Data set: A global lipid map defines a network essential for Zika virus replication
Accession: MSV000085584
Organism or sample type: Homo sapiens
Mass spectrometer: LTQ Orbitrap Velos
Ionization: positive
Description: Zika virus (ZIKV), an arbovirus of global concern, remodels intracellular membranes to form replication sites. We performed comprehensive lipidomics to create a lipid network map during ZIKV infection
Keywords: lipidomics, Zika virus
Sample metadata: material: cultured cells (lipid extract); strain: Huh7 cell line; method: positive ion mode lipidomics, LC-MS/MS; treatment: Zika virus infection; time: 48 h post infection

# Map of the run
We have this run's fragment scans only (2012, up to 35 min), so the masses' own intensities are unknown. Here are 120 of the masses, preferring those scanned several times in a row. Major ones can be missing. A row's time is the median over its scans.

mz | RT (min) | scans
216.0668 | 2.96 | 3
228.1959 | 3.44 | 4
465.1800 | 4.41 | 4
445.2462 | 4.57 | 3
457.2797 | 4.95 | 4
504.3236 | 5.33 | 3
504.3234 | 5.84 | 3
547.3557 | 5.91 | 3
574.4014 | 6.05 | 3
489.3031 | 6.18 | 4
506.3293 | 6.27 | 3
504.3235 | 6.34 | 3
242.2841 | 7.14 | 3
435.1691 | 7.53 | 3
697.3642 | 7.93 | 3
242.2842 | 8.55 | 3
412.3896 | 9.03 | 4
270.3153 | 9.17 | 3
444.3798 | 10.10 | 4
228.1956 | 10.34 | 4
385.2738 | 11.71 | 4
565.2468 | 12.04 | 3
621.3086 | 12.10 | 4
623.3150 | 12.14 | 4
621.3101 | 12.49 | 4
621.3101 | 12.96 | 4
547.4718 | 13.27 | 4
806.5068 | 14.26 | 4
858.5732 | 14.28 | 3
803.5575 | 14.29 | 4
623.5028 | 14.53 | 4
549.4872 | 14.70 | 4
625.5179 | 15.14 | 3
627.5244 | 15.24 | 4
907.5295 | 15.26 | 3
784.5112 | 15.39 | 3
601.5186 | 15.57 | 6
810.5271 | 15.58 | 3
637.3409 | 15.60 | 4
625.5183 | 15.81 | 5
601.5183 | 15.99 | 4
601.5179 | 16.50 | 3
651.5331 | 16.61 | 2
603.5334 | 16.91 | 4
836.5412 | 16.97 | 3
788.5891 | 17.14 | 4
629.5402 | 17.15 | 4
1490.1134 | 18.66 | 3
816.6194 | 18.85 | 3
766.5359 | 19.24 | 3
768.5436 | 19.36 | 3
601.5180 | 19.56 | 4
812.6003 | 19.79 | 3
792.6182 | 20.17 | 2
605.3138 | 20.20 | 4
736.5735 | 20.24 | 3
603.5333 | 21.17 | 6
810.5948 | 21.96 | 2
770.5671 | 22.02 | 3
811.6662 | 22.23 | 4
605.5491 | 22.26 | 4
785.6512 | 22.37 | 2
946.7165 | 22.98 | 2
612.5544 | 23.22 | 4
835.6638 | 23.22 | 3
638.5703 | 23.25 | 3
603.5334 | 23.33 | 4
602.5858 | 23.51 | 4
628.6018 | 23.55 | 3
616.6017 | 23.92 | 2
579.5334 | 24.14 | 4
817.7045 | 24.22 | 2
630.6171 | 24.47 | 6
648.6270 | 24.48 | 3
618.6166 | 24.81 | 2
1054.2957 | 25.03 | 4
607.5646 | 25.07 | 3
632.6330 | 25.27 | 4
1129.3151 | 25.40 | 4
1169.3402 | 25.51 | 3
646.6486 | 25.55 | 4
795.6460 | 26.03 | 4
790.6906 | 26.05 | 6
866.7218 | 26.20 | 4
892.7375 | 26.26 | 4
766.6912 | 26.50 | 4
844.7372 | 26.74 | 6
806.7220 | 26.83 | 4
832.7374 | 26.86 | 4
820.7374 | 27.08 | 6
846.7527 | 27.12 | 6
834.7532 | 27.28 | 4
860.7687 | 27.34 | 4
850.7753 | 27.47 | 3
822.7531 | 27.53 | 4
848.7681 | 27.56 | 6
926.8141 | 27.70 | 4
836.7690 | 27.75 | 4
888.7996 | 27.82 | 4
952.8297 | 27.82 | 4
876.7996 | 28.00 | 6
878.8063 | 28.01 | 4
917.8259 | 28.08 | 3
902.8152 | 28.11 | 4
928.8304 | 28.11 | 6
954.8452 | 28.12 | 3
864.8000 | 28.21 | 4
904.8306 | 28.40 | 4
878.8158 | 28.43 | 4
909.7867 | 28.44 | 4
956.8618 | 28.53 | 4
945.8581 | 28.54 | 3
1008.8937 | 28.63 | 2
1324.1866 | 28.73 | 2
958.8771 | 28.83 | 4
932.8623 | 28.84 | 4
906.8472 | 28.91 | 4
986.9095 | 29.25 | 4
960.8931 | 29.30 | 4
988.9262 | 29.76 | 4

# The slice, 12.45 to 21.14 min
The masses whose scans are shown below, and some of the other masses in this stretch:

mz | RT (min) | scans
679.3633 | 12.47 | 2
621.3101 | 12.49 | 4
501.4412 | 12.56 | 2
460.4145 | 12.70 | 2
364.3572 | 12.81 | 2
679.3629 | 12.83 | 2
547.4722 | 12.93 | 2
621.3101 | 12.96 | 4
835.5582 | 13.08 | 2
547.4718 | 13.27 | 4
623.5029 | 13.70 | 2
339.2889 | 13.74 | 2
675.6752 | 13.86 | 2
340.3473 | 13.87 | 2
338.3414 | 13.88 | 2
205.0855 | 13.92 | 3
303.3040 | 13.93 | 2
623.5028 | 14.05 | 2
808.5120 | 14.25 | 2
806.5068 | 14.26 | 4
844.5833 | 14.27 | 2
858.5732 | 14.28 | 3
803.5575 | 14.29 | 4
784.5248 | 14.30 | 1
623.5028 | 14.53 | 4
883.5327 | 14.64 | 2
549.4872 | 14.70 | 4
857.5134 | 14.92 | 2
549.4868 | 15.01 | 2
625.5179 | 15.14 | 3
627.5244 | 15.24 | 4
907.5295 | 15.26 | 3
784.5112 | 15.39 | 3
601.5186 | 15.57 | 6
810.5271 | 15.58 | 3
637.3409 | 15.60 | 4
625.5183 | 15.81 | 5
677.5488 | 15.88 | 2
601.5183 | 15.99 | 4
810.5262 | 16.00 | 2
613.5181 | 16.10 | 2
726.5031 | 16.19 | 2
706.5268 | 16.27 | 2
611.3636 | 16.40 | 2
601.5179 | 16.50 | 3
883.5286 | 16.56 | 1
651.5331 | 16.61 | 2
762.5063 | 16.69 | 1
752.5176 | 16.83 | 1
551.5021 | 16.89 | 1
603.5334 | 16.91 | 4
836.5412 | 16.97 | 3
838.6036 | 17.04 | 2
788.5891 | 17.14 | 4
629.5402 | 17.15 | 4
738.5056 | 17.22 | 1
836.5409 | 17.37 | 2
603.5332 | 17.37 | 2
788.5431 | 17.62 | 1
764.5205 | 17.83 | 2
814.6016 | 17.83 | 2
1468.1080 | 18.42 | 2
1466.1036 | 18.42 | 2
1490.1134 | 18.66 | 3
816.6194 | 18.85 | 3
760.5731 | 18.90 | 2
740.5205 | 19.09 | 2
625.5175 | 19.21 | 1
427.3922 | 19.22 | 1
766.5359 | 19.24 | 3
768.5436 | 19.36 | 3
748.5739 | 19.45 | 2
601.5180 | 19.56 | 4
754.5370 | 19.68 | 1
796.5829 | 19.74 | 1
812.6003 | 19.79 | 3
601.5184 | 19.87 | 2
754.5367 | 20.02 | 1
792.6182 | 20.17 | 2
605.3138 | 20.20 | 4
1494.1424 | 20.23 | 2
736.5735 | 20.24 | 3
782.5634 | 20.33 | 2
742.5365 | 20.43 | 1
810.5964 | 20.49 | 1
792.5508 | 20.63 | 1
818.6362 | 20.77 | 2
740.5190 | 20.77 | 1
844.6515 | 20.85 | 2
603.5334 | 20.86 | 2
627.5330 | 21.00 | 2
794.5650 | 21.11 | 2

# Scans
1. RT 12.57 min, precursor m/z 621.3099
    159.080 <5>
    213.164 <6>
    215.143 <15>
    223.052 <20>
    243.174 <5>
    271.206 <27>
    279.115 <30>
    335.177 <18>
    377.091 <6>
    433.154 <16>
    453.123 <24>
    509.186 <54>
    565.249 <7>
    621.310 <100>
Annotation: C33H51O7P2+; most likely C33H50O7P2 as [M+H]+. No structure assigned. Class: Benzene and substituted derivatives.
Assigned peaks:
621.310: C33H51O7P2+ precursor
565.249: C29H43O7P2+ (C4H8 lost)
509.186: C25H35O7P2+ (C8H16 lost)
453.123: C21H27O7P2+ (C12H24 lost)
433.154: C19H31O7P2+ (C14H20 lost)
377.091: C15H23O7P2+
335.177: C19H28O3P+
279.115: C15H20O3P+
271.206: C19H27O+
243.174: C17H23O+
223.052: C11H12O3P+
215.143: C15H19O+
213.164: C16H21+
159.080: C11H11O+

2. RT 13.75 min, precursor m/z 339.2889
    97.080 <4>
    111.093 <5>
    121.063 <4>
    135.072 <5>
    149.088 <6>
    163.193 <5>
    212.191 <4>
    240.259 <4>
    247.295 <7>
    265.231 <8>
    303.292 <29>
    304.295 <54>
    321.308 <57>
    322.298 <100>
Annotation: Tentative composition C21H39O3+. This scan alone may not settle the call. Much of the strong signal is not assigned to this ion.

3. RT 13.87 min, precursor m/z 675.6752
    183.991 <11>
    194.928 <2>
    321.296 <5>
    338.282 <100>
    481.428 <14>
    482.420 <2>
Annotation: Tentative composition C44H87N2O2+. Another ion of the same compound would help confirm this.

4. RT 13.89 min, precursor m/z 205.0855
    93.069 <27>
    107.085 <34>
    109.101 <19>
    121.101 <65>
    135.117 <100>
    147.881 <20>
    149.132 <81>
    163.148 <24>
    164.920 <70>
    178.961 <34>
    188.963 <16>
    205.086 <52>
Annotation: Tentative composition C12H13O3+. This spectrum alone may not be enough to confirm it.

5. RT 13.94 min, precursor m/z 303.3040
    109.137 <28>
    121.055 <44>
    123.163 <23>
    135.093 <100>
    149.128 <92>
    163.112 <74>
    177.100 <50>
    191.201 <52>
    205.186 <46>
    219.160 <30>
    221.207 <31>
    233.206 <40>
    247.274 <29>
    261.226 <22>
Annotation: The ion is C22H39+. This scan alone may not settle the call. Much of the strong signal is not assigned to this ion.

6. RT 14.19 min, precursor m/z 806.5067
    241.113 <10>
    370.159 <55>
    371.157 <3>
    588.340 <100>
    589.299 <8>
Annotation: C48H69N3NaO6+; most likely C48H69N3O6 as [M+Na]+. No structure assigned. Class: Benzene and substituted derivatives. This scan alone may not settle the call.
Assigned peaks:
588.340: C33H47N3NaO5+
370.159: C28H20N+

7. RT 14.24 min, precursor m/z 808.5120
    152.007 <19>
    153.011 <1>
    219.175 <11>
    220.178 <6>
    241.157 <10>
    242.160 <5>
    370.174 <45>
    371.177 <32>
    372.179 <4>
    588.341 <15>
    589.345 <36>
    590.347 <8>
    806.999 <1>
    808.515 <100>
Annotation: Tentative composition C48H69N3NaO6+. The selected precursor is its M+2 isotope peak.

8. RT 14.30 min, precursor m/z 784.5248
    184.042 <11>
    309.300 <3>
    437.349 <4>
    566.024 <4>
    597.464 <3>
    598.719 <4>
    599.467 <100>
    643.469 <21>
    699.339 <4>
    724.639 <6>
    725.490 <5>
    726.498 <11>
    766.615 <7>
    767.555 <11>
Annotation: Appears at about the same time as scan 6, and together they fit one molecule, C48H69N3O6, as [M+Na]+ there and [M+H]+ here. So this ion is probably C48H70N3O6+.
Assigned peaks:
726.498: C46H66N2O5+•
725.490: C46H65N2O5+ (C2H5NO lost)
599.467: C38H63O5+ (C10H7N3O lost)

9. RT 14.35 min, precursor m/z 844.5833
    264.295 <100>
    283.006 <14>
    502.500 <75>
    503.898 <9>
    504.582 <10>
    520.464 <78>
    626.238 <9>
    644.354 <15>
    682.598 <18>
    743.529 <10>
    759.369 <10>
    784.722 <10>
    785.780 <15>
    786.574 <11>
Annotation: Tentative composition C49H83NO8P+. This scan alone may not settle the call.

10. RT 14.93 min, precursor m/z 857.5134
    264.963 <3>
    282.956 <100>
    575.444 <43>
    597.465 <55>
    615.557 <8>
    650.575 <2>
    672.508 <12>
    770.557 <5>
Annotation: The ion is C43H79NaO13P+. Class: Glycerophospholipids. This scan alone may not settle the call.
Assigned peaks:
575.444: C32H64O6P+

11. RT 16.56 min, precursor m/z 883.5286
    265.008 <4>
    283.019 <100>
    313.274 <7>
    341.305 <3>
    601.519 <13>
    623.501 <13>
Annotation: C45H81NaO13P+; most likely C45H81O13P as [M+Na]+. No structure assigned. Class: Glycerophospholipids.
Assigned peaks:
313.274: C19H37O3+
283.019: C6H13NaO9P+

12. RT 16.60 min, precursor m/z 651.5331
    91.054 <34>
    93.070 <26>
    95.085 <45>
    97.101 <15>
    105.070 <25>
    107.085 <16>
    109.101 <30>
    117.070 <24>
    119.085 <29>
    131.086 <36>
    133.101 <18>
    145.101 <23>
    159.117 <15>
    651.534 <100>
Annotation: C43H71O4+; most likely C43H72O5 as [M+H-H2O]+. No structure assigned. Class: Glycerolipids.
Assigned peaks:
651.534: C43H71O4+ precursor
159.117: C12H15+
145.101: C11H13+
133.101: C10H13+
131.086: C10H11+
119.085: C9H11+
117.070: C9H9+
109.101: C8H13+
107.085: C8H11+
105.070: C8H9+
97.101: C7H13+
95.085: C7H11+
93.070: C7H9+
91.054: C7H7+

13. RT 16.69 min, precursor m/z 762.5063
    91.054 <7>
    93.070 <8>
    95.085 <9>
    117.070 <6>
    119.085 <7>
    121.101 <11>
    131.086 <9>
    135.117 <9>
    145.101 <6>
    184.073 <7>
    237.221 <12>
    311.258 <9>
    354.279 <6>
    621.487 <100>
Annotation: The ion is C43H73NO8P+. Class: Glycerophospholipids.
Assigned peaks:
621.487: C41H65O4+ (C2H8NO4P lost)
354.279: C24H36NO+
311.258: C19H35O3+
237.221: C16H29O+
184.073: C5H15NO4P+
145.101: C11H13+
135.117: C10H15+
131.086: C10H11+
121.101: C9H13+
119.085: C9H11+
117.070: C9H9+
95.085: C7H11+
93.070: C7H9+
91.054: C7H7+

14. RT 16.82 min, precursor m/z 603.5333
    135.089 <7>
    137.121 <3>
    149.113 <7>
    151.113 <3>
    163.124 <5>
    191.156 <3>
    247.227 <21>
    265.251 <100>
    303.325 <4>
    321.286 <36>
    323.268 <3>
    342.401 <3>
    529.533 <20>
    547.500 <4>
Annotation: The ion is C39H71O4+.
Assigned peaks:
529.533: C37H69O+ (C2H2O3 lost)
265.251: C18H33O+
247.227: C14H31O3+

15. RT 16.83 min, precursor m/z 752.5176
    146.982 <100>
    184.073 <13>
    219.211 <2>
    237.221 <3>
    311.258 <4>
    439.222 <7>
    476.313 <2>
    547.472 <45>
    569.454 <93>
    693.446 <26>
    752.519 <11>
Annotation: C40H76NNaO8P+; most likely C40H76NO8P as [M+Na]+. No structure assigned. Class: Glycerophospholipids.
Assigned peaks:
752.519: C40H76NNaO8P+ precursor
693.446: C37H67NaO8P+ (C3H9N lost)
439.222: C21H37NaO6P+
311.258: C19H35O3+
146.982: C2H5NaO4P+

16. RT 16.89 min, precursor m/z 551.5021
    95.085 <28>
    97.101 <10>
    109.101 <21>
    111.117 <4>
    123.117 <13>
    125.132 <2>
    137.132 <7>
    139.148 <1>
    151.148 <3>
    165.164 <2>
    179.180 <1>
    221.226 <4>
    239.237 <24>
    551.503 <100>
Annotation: The ion is C35H67O4+. Class: Glycerolipids.
Assigned peaks:
551.503: C35H67O4+ precursor
239.237: C16H31O+
221.226: C16H29+
165.164: C12H21+
151.148: C11H19+
137.132: C10H17+
125.132: C9H17+
123.117: C9H15+
111.117: C8H15+
109.101: C8H13+
97.101: C7H13+
95.085: C7H11+

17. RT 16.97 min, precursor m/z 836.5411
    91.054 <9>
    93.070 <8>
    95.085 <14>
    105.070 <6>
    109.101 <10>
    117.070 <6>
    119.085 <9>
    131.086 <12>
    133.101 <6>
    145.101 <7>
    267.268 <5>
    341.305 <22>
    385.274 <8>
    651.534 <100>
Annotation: Level 3: PS 40:6 | C46H78NO10P | [M+H]+.
Assigned peaks:
385.274: C25H37O3+
341.305: C21H41O3+
267.268: C18H35O+
145.101: C11H13+
133.101: C10H13+
131.086: C10H11+
119.085: C9H11+
117.070: C9H9+
109.101: C8H13+
105.070: C8H9+
95.085: C7H11+
93.070: C7H9+
91.054: C7H7+

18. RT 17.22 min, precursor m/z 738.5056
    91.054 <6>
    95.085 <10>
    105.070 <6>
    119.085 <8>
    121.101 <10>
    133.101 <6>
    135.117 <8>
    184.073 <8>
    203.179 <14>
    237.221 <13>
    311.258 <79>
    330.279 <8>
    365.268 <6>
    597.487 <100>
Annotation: The ion is C41H73NO8P+. Class: Glycerophospholipids.
Assigned peaks:
597.487: C39H65O4+ (C2H8NO4P lost)
365.268: C22H37O4+
330.279: C22H36NO+
311.258: C19H35O3+
237.221: C16H29O+
203.179: C15H23+
184.073: C5H15NO4P+
135.117: C10H15+
133.101: C10H13+
121.101: C9H13+
119.085: C9H11+
105.070: C8H9+
95.085: C7H11+
91.054: C7H7+

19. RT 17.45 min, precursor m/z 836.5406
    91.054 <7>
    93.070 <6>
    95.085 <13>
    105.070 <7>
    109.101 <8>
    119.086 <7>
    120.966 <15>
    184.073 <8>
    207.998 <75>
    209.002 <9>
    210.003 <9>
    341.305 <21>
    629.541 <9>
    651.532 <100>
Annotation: Fragments are those of a phosphatidylserine. Mass fits PS 40:6, C46H78NO10P, as [M+H]+.
Assigned peaks:
341.305: C21H41O3+
119.086: C9H11+
109.101: C8H13+
105.070: C8H9+
95.085: C7H11+
93.070: C7H9+
91.054: C7H7+

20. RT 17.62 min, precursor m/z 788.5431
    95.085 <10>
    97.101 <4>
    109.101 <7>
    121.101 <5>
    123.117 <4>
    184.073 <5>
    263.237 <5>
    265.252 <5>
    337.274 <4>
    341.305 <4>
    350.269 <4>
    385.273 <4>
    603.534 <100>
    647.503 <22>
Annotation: phosphatidylserine; PS 36:2; C42H78NO10P; [M+H]+.
Assigned peaks:
647.503: C36H72O7P+ (C6H7NO3 lost)
603.534: C39H71O4+ (C3H8NO6P lost)
385.273: C25H37O3+
265.252: C18H33O+
263.237: C18H31O+
121.101: C9H13+
109.101: C8H13+
95.085: C7H11+

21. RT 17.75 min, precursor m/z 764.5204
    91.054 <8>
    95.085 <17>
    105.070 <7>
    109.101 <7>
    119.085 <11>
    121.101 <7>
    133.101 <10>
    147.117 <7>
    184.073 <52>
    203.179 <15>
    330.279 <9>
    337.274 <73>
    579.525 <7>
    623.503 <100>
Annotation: The ion is C43H75NO8P+. Class: Glycerophospholipids.
Assigned peaks:
623.503: C41H67O4+ (C2H8NO4P lost)
337.274: C21H37O3+
330.279: C22H36NO+
203.179: C15H23+
184.073: C5H15NO4P+
147.117: C11H15+
133.101: C10H13+
121.101: C9H13+
119.085: C9H11+
109.101: C8H13+
105.070: C8H9+
95.085: C7H11+
91.054: C7H7+

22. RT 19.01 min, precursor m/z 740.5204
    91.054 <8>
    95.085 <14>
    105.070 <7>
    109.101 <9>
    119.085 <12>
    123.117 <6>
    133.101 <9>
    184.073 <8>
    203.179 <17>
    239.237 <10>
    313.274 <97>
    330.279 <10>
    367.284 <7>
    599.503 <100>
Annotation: The ion is C41H75NO8P+. Class: Glycerophospholipids.
Assigned peaks:
599.503: C39H67O4+ (C2H8NO4P lost)
367.284: C22H39O4+
330.279: C22H36NO+
313.274: C19H37O3+
239.237: C16H31O+
203.179: C15H23+
184.073: C5H15NO4P+
133.101: C10H13+
123.117: C9H15+
119.085: C9H11+
109.101: C8H13+
105.070: C8H9+
95.085: C7H11+
91.054: C7H7+

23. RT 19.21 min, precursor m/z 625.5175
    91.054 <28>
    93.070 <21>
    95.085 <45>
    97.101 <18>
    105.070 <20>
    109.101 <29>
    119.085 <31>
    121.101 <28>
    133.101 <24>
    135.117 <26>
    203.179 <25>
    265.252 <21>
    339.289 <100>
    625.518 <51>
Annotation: The ion is C41H69O4+. Class: Glycerolipids.
Assigned peaks:
625.518: C41H69O4+ precursor
339.289: C21H39O3+
265.252: C18H33O+
203.179: C15H23+
135.117: C10H15+
133.101: C10H13+
121.101: C9H13+
119.085: C9H11+
109.101: C8H13+
105.070: C8H9+
97.101: C7H13+
95.085: C7H11+
93.070: C7H9+
91.054: C7H7+

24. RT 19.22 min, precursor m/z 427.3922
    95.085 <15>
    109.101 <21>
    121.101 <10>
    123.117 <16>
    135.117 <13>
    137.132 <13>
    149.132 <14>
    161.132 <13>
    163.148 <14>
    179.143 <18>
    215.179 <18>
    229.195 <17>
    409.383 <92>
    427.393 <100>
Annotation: C30H51O+; most likely C30H50O as [M+H]+. No structure assigned. Class: Prenol lipids.
Structure candidates for C30H50O [M+H]+, most likely first:
obtusifoliol, C=C(CCC(C)C1CCC2(C)C3=C(CCC12C)C1(C)CCC(O)C(C)C1CC3)C(C)C: 0.12
cycloartenol, CC(C)=CCCC(C)C1CCC2(C)C3CCC4C(C)(C)C(O)CCC45CC35CCC12C: 0.07
lanosterol, CC(C)=CCCC(C)C1CCC2(C)C3=C(CCC12C)C1(C)CCC(O)C(C)(C)C1CC3: 0.06
Citrostadienol, CC=C(CCC(C)C1CCC2C3=CCC4C(C)C(O)CCC4(C)C3CCC21C)C(C)C: 0.06
C=C(CCC=C(C)CCC=C(C)C)C1CCC2C1(C)CCC1C(C)(C)C(O)CCC12C: 0.04
not listed: 0.65
Assigned peaks:
427.393: C30H51O+ precursor
409.383: C30H49+ (H2O lost)
229.195: C17H25+ (C13H26O lost)
215.179: C16H23+
179.143: C12H19O+
163.148: C12H19+
161.132: C12H17+
149.132: C11H17+
137.132: C10H17+
135.117: C10H15+
123.117: C9H15+
121.101: C9H13+
109.101: C8H13+
95.085: C7H11+

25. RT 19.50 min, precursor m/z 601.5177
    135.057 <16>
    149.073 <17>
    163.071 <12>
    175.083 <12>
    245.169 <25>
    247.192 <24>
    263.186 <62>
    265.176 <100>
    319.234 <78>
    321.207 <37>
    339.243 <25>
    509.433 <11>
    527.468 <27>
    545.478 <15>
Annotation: Tentative composition C39H69O4+. This scan alone may not settle the call. Much of the strong signal is not assigned to this ion.

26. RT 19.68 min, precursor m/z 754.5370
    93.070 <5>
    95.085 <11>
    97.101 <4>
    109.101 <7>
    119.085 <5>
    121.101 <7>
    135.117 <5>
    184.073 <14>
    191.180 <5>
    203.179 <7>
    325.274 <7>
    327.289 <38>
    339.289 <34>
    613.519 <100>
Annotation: The ion is C42H77NO8P+. Class: Glycerophospholipids.
Assigned peaks:
613.519: C40H69O4+ (C2H8NO4P lost)
339.289: C21H39O3+
327.289: C20H39O3+
325.274: C20H37O3+
203.179: C15H23+
191.180: C14H23+
184.073: C5H15NO4P+
135.117: C10H15+
121.101: C9H13+
119.085: C9H11+
109.101: C8H13+
97.101: C7H13+
95.085: C7H11+
93.070: C7H9+

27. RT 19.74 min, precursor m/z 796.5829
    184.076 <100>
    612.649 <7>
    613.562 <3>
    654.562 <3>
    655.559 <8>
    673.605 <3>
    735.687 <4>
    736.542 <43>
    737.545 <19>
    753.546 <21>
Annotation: The ion is C45H83NO8P+. Class: Glycerophospholipids.
Assigned peaks:
753.546: C43H78O8P+ (C2H5N lost)
736.542: C43H77O7P+•
184.076: C12H10NO+

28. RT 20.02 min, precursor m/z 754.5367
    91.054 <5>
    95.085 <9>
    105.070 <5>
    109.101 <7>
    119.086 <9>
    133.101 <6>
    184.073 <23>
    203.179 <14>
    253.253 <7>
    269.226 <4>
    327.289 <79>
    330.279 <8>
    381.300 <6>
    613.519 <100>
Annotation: The ion is C42H77NO8P+. Class: Glycerophospholipids.
Assigned peaks:
613.519: C40H69O4+ (C2H8NO4P lost)
381.300: C23H41O4+
330.279: C22H36NO+
327.289: C20H39O3+
269.226: C20H29+
253.253: C17H33O+
203.179: C15H23+
184.073: C5H15NO4P+
133.101: C10H13+
119.086: C9H11+
109.101: C8H13+
105.070: C8H9+
95.085: C7H11+
91.054: C7H7+

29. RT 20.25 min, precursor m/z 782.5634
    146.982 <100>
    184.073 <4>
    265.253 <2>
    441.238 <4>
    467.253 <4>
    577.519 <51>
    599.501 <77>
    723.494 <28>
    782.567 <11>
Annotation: Lipid PC 34:1 (C42H82NO8P, [M+Na]+); chains and positions are not fixed.
Assigned peaks:
782.567: C42H82NNaO8P+ precursor
723.494: C39H73NaO8P+ (C3H9N lost)
146.982: C2H5NaO4P+

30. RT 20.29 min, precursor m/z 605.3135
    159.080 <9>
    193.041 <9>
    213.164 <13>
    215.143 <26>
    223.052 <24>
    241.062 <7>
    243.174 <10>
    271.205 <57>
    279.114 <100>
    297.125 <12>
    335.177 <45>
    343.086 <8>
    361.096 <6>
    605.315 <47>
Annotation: Bis (2,4-di-tert-butylphenyl) pentaerythritol diphosphite, C33H50O6P2, [M+H]+, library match (level 2). SMILES CC(C)(C)c1ccc(OP2OCC3(CO2)COP(Oc2ccc(C(C)(C)C)cc2C(C)(C)C)OC3)c(C(C)(C)C)c1.
Assigned peaks:
605.315: C33H51O6P2+ precursor
335.177: C19H28O3P+
279.114: C15H20O3P+
271.205: C19H27O+
243.174: C17H23O+
223.052: C11H12O3P+
215.143: C15H19O+
213.164: C16H21+
159.080: C11H11O+

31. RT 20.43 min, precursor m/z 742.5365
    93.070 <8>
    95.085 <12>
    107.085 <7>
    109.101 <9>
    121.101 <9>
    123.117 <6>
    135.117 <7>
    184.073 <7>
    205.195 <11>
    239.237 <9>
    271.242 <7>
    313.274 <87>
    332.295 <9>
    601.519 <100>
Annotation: The ion is C41H77NO8P+. Class: Glycerophospholipids.
Assigned peaks:
601.519: C39H69O4+ (C2H8NO4P lost)
332.295: C22H38NO+
313.274: C19H37O3+
271.242: C20H31+
239.237: C16H31O+
205.195: C15H25+
184.073: C5H15NO4P+
135.117: C10H15+
123.117: C9H15+
121.101: C9H13+
109.101: C8H13+
107.085: C8H11+
95.085: C7H11+
93.070: C7H9+

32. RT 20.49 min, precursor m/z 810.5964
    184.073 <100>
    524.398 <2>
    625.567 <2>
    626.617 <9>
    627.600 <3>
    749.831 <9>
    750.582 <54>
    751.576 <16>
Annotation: [M+H]+ of PC 38:4, C46H84NO8P (rule-based lipid annotation).
Assigned peaks:
750.582: C44H81NO6P+ (C2H4O2 lost)
184.073: C5H15NO4P+

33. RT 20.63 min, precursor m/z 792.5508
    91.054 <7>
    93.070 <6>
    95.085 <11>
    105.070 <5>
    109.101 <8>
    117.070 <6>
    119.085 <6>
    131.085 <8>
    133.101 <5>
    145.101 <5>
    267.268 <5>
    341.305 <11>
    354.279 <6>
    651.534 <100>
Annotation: Lipid: PE 40:6 (C45H78NO8P, [M+H]+).
Assigned peaks:
651.534: C43H71O4+ (C2H8NO4P lost)
354.279: C24H36NO+
341.305: C21H41O3+
267.268: C18H35O+
145.101: C11H13+
133.101: C10H13+
131.085: C10H11+
119.085: C9H11+
117.070: C9H9+
109.101: C8H13+
105.070: C8H9+
95.085: C7H11+
93.070: C7H9+
91.054: C7H7+

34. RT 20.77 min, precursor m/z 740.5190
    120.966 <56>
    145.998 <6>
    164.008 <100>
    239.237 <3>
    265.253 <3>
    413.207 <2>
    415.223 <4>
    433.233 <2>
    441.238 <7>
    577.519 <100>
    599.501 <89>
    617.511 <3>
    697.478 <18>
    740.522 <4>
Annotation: C39H76NNaO8P+; most likely C39H76NO8P as [M+Na]+. No structure assigned. Class: Glycerophospholipids.
Assigned peaks:
740.522: C39H76NNaO8P+ precursor
697.478: C37H71NaO8P+ (C2H5N lost)
599.501: C37H68NaO4+ (C2H8NO4P lost)
441.238: C21H39NaO6P+
164.008: C2H8NNaO4P+
145.998: C2H6NNaO3P+

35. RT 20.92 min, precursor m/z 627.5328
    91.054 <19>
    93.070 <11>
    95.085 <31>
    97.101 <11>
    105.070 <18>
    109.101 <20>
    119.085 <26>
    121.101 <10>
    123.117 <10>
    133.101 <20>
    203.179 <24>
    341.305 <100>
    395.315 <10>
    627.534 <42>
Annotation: C41H71O4+; most likely C41H72O5 as [M+H-H2O]+. No structure assigned. Class: Glycerolipids.
Assigned peaks:
627.534: C41H71O4+ precursor
395.315: C24H43O4+
341.305: C21H41O3+
203.179: C15H23+
133.101: C10H13+
123.117: C9H15+
121.101: C9H13+
119.085: C9H11+
109.101: C8H13+
105.070: C8H9+
97.101: C7H13+
95.085: C7H11+
93.070: C7H9+
91.054: C7H7+

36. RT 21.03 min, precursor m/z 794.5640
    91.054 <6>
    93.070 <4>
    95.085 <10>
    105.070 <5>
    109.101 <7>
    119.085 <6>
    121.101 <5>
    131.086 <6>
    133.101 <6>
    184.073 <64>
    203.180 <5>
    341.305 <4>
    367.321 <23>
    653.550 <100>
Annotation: The ion is C45H81NO8P+. Class: Glycerophospholipids.
Assigned peaks:
653.550: C43H73O4+ (C2H8NO4P lost)
367.321: C23H43O3+
341.305: C21H41O3+
203.180: C15H23+
184.073: C5H15NO4P+
133.101: C10H13+
131.086: C10H11+
121.101: C9H13+
119.085: C9H11+
109.101: C8H13+
105.070: C8H9+
95.085: C7H11+
93.070: C7H9+
91.054: C7H7+

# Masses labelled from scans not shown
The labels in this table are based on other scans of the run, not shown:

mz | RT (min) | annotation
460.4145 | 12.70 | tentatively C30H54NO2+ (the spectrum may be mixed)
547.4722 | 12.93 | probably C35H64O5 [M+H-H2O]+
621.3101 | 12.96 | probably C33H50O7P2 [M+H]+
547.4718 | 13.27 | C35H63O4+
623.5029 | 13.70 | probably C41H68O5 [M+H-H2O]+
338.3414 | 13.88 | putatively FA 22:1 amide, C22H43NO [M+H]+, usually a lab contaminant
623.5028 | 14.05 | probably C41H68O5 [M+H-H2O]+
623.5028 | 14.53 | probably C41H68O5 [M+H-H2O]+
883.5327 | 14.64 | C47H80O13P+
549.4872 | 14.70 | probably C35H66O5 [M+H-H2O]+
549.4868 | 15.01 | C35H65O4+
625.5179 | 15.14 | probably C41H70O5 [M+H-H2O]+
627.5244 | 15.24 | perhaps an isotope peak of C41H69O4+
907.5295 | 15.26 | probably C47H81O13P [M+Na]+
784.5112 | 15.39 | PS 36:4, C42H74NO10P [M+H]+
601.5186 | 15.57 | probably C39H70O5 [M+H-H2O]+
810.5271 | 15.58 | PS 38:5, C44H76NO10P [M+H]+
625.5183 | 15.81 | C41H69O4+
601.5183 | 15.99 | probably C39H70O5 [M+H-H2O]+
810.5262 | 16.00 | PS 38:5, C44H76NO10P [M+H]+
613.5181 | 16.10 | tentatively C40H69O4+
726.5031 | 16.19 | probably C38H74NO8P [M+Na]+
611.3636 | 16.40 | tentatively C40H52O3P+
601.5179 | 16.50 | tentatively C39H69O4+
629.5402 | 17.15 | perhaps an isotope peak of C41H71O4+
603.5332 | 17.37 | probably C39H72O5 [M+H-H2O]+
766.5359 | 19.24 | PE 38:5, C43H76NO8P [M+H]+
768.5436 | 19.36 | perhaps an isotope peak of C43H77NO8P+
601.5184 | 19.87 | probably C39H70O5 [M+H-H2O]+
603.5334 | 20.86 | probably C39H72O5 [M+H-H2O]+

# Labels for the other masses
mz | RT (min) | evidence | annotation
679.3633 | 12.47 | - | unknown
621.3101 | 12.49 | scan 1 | probably C33H50O7P2 [M+H]+
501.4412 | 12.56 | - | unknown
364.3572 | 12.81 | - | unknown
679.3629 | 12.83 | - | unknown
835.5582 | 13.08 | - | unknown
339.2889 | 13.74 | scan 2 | tentatively C21H39O3+ (the spectrum may be mixed)
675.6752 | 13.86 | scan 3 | tentatively C44H87N2O2+
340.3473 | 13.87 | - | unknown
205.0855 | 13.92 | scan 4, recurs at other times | tentatively C12H13O3+ (perhaps background, or a peak's tail)
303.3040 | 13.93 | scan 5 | probably C22H39+ (the spectrum may be mixed)
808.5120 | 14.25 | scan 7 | perhaps an isotope peak of C48H69N3NaO6+
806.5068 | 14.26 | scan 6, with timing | probably [M+Na]+ of the molecule that gives 784.5248 (C48H69N3O6)
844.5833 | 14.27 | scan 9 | tentatively C49H83NO8P+
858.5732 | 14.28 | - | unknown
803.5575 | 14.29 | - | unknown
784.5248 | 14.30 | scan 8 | probably C48H69N3O6 [M+H]+
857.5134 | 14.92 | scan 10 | probably C43H79NaO13P+
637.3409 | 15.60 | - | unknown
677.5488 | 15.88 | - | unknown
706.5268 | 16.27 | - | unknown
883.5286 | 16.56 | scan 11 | probably C45H81O13P [M+Na]+
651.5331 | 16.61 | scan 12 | probably C43H72O5 [M+H-H2O]+
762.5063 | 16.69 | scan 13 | C43H73NO8P+
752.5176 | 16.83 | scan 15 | probably C40H76NO8P [M+Na]+
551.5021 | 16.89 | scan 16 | C35H67O4+
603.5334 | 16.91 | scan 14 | C39H71O4+
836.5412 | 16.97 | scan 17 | PS 40:6, C46H78NO10P [M+H]+
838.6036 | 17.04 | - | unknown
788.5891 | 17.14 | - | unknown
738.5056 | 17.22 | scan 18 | C41H73NO8P+
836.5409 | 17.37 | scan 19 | PS 40:6, C46H78NO10P [M+H]+
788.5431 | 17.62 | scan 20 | PS 36:2, C42H78NO10P [M+H]+
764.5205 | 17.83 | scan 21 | C43H75NO8P+
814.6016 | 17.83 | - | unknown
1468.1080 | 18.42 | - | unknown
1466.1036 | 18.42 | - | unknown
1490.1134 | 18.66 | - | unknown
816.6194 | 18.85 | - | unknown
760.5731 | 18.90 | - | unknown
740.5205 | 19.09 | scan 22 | C41H75NO8P+
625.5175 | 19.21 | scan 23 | C41H69O4+
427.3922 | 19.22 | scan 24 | probably C30H50O [M+H]+
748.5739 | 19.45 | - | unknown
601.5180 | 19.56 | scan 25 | tentatively C39H69O4+ (the spectrum may be mixed)
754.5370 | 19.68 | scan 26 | C42H77NO8P+
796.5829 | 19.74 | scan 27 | C45H83NO8P+
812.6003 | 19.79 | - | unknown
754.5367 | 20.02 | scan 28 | C42H77NO8P+
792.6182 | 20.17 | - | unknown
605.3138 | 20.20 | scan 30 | putatively Bis (2,4-di-tert-butylphenyl) pentaerythritol diphosphite, C33H50O6P2 [M+H]+, usually a lab contaminant
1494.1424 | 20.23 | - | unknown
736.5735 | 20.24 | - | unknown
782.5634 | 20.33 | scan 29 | PC 34:1, C42H82NO8P [M+Na]+
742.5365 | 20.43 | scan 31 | C41H77NO8P+
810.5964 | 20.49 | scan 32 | PC 38:4, C46H84NO8P [M+H]+
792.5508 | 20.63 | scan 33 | PE 40:6, C45H78NO8P [M+H]+
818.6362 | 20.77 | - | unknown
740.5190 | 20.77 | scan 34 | probably C39H76NO8P [M+Na]+
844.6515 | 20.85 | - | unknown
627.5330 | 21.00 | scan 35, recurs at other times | probably C41H72O5 [M+H-H2O]+ (perhaps background, or a peak's tail)
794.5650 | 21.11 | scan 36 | C45H81NO8P+

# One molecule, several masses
- At 14.30 min, 2 masses probably come from one molecule, C48H69N3O6: 784.5248 [M+H]+ and 806.5068 [M+Na]+.